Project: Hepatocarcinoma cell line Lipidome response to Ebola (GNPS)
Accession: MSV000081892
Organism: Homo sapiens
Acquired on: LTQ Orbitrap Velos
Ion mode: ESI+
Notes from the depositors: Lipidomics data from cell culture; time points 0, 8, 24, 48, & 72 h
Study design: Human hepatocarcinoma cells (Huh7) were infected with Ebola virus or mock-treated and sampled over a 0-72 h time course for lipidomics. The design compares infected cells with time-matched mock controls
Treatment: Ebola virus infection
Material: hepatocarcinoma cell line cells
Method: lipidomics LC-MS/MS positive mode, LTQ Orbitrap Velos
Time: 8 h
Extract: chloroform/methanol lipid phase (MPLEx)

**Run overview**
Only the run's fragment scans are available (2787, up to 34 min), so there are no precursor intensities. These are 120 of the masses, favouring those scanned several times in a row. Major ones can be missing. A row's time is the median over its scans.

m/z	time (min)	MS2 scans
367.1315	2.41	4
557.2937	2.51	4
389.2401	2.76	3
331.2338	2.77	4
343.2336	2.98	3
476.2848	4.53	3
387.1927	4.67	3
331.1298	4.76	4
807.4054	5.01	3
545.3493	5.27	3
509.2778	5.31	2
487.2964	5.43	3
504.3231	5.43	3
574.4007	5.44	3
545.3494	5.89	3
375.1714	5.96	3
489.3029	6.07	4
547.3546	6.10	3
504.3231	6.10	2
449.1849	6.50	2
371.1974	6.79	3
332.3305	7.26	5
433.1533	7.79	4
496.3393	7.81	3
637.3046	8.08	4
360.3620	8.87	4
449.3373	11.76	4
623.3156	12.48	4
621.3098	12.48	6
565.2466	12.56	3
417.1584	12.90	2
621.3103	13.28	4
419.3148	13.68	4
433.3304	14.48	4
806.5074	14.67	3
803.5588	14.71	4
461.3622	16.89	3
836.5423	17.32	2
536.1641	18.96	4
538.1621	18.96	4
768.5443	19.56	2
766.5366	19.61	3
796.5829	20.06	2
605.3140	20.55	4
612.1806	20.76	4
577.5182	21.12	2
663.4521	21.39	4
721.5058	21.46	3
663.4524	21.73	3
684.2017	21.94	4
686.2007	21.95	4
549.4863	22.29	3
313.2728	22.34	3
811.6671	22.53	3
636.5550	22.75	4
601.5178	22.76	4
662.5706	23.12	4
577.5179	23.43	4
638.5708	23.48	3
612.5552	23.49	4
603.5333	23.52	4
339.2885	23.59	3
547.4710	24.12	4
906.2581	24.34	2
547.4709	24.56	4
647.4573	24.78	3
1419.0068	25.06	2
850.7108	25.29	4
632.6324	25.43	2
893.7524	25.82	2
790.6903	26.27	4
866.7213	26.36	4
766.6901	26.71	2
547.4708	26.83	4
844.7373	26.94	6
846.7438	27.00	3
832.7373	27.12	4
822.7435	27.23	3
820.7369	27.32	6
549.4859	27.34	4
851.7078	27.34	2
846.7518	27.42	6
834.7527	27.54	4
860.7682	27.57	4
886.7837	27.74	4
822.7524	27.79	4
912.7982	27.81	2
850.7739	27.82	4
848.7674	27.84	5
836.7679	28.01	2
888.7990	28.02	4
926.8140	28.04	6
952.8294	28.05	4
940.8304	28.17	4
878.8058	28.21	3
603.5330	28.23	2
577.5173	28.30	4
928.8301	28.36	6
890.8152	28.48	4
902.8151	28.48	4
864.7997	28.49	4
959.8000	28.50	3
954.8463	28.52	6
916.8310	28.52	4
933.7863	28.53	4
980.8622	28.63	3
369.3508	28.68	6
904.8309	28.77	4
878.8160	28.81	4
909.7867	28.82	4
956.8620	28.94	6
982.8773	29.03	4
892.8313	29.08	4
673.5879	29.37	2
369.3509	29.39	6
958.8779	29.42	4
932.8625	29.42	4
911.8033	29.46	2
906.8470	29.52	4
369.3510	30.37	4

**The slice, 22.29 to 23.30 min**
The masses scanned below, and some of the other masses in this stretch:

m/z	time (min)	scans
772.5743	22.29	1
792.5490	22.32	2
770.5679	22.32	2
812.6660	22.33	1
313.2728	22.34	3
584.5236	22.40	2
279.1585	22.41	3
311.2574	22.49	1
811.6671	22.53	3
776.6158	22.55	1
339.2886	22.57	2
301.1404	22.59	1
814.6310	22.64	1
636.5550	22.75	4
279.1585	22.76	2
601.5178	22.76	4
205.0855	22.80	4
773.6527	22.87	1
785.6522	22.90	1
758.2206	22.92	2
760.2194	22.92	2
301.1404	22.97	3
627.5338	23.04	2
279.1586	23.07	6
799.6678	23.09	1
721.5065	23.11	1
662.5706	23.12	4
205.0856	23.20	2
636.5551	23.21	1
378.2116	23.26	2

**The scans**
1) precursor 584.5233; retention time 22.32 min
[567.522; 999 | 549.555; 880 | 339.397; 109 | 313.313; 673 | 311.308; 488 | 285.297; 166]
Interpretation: Tentative composition C35H70NO5+.

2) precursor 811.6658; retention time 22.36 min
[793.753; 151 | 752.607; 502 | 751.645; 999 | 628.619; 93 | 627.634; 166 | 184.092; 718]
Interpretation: Probably SM 42:3;O2, C47H91N2O6P, as [M+H]+. This scan alone may not settle the call.
Assigned peaks:
- 752.607 C45H85O6P+•
- 751.645 C45H88N2O4P+ (loss of C2H4O2)

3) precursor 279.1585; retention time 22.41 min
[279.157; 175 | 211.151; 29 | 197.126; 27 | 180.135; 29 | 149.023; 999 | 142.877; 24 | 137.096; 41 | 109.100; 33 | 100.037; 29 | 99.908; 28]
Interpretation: Ion C16H23O4+, likely [M+H]+ of C16H22O4; structure open. Likely class: Benzene and substituted derivatives. This scan alone may not settle the call.
Assigned peaks:
- 279.157 precursor
- 149.023 C8H5O3+
- 137.096 C9H13O+

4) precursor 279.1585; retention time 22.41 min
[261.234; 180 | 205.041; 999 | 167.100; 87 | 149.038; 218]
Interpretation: The ion is C16H23O4+. This scan alone may not settle the call. Some main peaks are unassigned, so the spectrum may be mixed.

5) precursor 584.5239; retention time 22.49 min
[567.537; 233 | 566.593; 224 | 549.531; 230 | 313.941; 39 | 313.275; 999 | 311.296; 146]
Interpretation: The ion is C35H70NO5+. Likely class: Glycerolipids. This scan alone may not settle the call.
Assigned peaks:
- 313.275 C22H35N+•
- 311.296 C20H39O2+

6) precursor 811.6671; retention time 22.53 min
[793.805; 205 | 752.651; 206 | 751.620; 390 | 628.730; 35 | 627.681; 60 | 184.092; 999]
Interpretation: Tentative composition C47H92N2O6P+. This scan alone may not settle the call. Some main peaks are unassigned, so the spectrum may be mixed.

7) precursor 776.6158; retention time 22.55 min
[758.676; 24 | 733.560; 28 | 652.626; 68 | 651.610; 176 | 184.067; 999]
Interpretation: Tentative composition C43H87NO8P+. Some main peaks are unassigned, so the spectrum may be mixed.

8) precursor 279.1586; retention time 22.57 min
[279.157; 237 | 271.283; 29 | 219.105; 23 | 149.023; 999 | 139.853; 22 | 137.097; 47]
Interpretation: Ion C16H23O4+, likely [M+H]+ of C16H22O4; structure open. Likely class: Benzene and substituted derivatives.
Structure candidates for C16H22O4 [M+H]+, most likely first:
- Dibutyl phthalate, CCCCOC(=O)c1ccccc1C(=O)OCCCC 32%
- Diisobutyl phthalate, CC(C)COC(=O)c1ccccc1C(=O)OCC(C)C 10%
- Octyl hydrogen phthalate, CCCCCCCCOC(=O)c1ccccc1C(=O)O 5%
- Butyl isobutyl phthalate, CCCCOC(=O)c1ccccc1C(=O)OCC(C)C 3%
- not listed 50%
Assigned peaks:
- 279.157 precursor
- 149.023 C8H5O3+
- 137.097 C9H13O+

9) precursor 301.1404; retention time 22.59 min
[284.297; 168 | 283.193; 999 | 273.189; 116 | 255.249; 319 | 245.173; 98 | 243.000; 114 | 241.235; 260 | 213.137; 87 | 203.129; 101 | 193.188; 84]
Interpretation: Tentative composition C16H22NaO4+. Some main peaks are unassigned, so the spectrum may be mixed.

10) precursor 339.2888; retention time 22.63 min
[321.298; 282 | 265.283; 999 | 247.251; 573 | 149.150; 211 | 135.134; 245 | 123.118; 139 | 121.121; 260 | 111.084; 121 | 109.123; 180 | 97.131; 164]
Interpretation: Tentative composition C21H39O3+. This scan alone may not settle the call. Some main peaks are unassigned, so the spectrum may be mixed.

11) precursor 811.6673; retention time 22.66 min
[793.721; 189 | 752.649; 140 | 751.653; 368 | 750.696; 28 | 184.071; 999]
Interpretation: The ion is C47H92N2O6P+. This scan alone may not settle the call.

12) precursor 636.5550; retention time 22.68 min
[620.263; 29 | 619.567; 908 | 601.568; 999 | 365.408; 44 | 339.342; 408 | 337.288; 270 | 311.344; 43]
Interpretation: Tentative composition C39H74NO5+. This scan alone may not settle the call. Some main peaks are unassigned, so the spectrum may be mixed.

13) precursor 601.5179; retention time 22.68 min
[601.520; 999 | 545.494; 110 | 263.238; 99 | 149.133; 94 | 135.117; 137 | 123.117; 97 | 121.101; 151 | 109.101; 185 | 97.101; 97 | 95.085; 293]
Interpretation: Tentative composition C39H69O4+.
Assigned peaks:
- 601.520 precursor
- 545.494 C36H65O3+ (loss of C3H4O)
- 263.238 C18H31O+
- 149.133 C11H17+
- 135.117 C10H15+
- 123.117 C9H15+
- 121.101 C9H13+
- 109.101 C8H13+
- 97.101 C7H13+
- 95.085 C7H11+

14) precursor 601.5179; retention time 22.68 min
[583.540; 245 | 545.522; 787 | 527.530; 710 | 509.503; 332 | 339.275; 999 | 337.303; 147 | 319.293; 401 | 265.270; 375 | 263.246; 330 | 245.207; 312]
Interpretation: Tentative composition C39H69O4+. This scan alone may not settle the call. Some main peaks are unassigned, so the spectrum may be mixed.

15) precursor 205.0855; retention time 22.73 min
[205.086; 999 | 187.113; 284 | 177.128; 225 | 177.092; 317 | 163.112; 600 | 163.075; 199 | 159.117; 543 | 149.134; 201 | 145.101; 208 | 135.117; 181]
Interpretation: Tentative composition C12H13O3+. This scan alone may not settle the call.

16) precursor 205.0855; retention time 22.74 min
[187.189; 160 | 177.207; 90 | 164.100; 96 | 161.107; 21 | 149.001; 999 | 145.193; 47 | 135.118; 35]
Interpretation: Tentative composition C12H13O3+. This scan alone may not settle the call. Some main peaks are unassigned, so the spectrum may be mixed.

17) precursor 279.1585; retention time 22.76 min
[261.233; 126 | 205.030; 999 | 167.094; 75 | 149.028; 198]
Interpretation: The ion is C16H23O4+. This scan alone may not settle the call. Some main peaks are unassigned, so the spectrum may be mixed.

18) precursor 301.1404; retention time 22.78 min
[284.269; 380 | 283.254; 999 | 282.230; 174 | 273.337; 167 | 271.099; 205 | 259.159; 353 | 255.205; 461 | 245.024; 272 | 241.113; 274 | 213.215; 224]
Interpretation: Tentative composition C16H22NaO4+. This ion alone may not settle the call. Some main peaks are unassigned, so the spectrum may be mixed.

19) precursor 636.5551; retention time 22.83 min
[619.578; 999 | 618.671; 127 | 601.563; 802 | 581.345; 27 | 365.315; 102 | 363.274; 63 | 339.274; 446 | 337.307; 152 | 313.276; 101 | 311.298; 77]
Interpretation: The ion is C39H74NO5+. This scan alone may not settle the call. Some main peaks are unassigned, so the spectrum may be mixed.

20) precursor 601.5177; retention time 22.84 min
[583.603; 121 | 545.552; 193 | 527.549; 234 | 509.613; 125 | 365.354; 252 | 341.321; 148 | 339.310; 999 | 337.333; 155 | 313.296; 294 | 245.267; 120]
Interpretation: Tentative composition C39H69O4+. This scan alone may not settle the call. Some main peaks are unassigned, so the spectrum may be mixed.

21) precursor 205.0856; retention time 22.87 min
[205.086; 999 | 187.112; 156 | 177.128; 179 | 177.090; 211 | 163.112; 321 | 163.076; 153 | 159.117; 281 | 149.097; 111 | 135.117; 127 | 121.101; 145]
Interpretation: Tentative composition C12H13O3+. This scan alone may not settle the call.

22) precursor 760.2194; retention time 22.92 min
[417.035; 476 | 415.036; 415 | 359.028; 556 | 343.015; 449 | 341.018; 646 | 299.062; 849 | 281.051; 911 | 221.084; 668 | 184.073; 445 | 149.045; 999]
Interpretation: Low-mass fragments fit 149.045 C5H9O5+.

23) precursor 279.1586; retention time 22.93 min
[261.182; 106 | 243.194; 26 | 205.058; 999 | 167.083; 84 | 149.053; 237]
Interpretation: The ion is C16H23O4+. This scan alone may not settle the call. Some main peaks are unassigned, so the spectrum may be mixed.

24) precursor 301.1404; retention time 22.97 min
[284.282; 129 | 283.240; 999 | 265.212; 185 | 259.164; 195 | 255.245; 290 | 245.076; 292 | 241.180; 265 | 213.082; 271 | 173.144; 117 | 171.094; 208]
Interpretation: Tentative composition C16H22NaO4+. Some main peaks are unassigned, so the spectrum may be mixed.

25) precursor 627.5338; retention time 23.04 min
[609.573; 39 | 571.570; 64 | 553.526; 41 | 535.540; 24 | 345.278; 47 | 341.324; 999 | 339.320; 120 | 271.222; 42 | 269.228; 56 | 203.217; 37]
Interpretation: Tentative composition C41H71O4+. Some main peaks are unassigned, so the spectrum may be mixed.

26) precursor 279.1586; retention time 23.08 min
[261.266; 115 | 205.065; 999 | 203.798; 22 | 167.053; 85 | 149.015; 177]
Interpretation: The ion is C16H23O4+. This scan alone may not settle the call. Some main peaks are unassigned, so the spectrum may be mixed.

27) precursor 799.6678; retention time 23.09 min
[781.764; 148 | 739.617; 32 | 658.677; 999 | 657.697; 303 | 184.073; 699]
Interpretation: SM 41:2;O2, C46H91N2O6P, [M+H]+; sphingomyelin by its class-specific fragments.
Assigned peaks:
- 184.073 C5H15NO4P+

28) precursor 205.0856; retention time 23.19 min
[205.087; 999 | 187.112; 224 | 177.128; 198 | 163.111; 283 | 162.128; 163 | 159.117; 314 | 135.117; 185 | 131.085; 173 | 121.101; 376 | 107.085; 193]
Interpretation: The ion is C12H13O3+. This scan alone may not settle the call.

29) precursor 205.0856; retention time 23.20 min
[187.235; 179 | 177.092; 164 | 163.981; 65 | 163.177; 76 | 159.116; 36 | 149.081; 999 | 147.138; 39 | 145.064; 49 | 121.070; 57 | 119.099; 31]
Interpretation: The ion is C12H13O3+. This scan alone may not settle the call. Some main peaks are unassigned, so the spectrum may be mixed.

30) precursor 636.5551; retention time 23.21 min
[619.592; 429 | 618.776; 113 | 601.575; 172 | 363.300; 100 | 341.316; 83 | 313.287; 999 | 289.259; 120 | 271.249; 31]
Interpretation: The ion is C39H74NO5+. This scan alone may not settle the call.

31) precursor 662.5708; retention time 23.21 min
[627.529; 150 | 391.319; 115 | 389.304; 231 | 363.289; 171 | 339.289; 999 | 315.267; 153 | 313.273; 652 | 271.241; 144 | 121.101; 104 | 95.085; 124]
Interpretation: Tentative composition C41H76NO5+.
Assigned peaks:
- 389.304 C25H41O3+
- 363.289 C23H39O3+
- 339.289 C21H39O3+
- 315.267 C22H35O+
- 313.273 C19H37O3+
- 271.241 C20H31+
- 121.101 C9H13+
- 95.085 C7H11+

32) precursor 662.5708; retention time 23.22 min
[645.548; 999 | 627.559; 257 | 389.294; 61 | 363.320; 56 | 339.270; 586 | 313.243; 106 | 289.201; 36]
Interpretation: Tentative composition C41H76NO5+.

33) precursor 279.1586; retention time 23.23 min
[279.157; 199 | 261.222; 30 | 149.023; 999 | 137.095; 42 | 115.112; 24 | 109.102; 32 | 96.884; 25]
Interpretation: Tentatively Dibutyl phthalate, CCCCOC(=O)c1ccccc1C(=O)OCCCC or a related isomer (C16H22O4, [M+H]+). Likely class: Benzene and substituted derivatives.
Assigned peaks:
- 279.157 precursor
- 149.023 C8H5O3+

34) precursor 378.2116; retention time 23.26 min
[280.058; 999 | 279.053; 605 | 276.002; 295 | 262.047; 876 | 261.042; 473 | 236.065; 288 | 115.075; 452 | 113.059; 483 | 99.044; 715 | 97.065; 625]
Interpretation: Low-mass fragments fit 113.059 C6H9O2+, 99.044 C5H7O2+, 97.065 C6H9O+.

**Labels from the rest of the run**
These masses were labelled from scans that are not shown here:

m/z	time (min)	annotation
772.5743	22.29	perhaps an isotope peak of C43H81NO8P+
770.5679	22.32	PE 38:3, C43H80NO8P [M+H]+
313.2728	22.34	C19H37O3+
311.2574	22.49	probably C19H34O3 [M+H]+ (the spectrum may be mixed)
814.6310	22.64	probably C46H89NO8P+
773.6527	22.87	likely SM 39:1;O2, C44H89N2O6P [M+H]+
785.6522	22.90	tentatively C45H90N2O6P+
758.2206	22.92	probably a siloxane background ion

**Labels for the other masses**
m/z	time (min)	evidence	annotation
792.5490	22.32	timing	probably [M+Na]+ of the molecule that gives 770.5679 (PE 38:3)
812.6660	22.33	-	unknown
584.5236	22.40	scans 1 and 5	tentatively C35H70NO5+
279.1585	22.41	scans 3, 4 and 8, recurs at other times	probably C16H22O4 [M+H]+ (perhaps background, or a peak's tail)
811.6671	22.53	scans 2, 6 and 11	likely SM 42:3;O2, C47H91N2O6P [M+H]+
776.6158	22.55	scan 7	tentatively C43H87NO8P+ (the spectrum may be mixed)
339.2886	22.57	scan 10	tentatively C21H39O3+ (the spectrum may be mixed)
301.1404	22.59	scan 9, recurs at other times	tentatively C16H22NaO4+ (the spectrum may be mixed) (perhaps background, or a peak's tail)
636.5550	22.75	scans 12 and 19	tentatively C39H74NO5+ (the spectrum may be mixed)
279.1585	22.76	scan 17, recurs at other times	probably C16H23O4+ (the spectrum may be mixed) (perhaps background, or a peak's tail)
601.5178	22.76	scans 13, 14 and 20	tentatively C39H69O4+
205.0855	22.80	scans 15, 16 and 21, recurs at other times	tentatively C12H13O3+ (perhaps background, or a peak's tail)
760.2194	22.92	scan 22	unknown
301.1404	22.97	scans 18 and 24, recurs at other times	tentatively C16H22NaO4+ (the spectrum may be mixed) (perhaps background, or a peak's tail)
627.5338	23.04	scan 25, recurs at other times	tentatively C41H71O4+ (the spectrum may be mixed) (perhaps background, or a peak's tail)
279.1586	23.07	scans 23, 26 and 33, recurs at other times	tentatively Dibutyl phthalate or an isomer, C16H22O4 [M+H]+, usually a lab contaminant (perhaps background, or a peak's tail)
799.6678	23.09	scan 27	SM 41:2;O2, C46H91N2O6P [M+H]+
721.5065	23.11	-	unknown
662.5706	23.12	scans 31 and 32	tentatively C41H76NO5+
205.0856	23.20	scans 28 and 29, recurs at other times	probably C12H13O3+ (perhaps background, or a peak's tail)
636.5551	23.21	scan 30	probably C39H74NO5+
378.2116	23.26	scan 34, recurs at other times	unknown (perhaps background, or a peak's tail)

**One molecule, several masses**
- At 22.32 min, 2 masses probably come from one molecule, PE 38:3 (C43H80NO8P): 770.5679 [M+H]+ and 792.5490 [M+Na]+.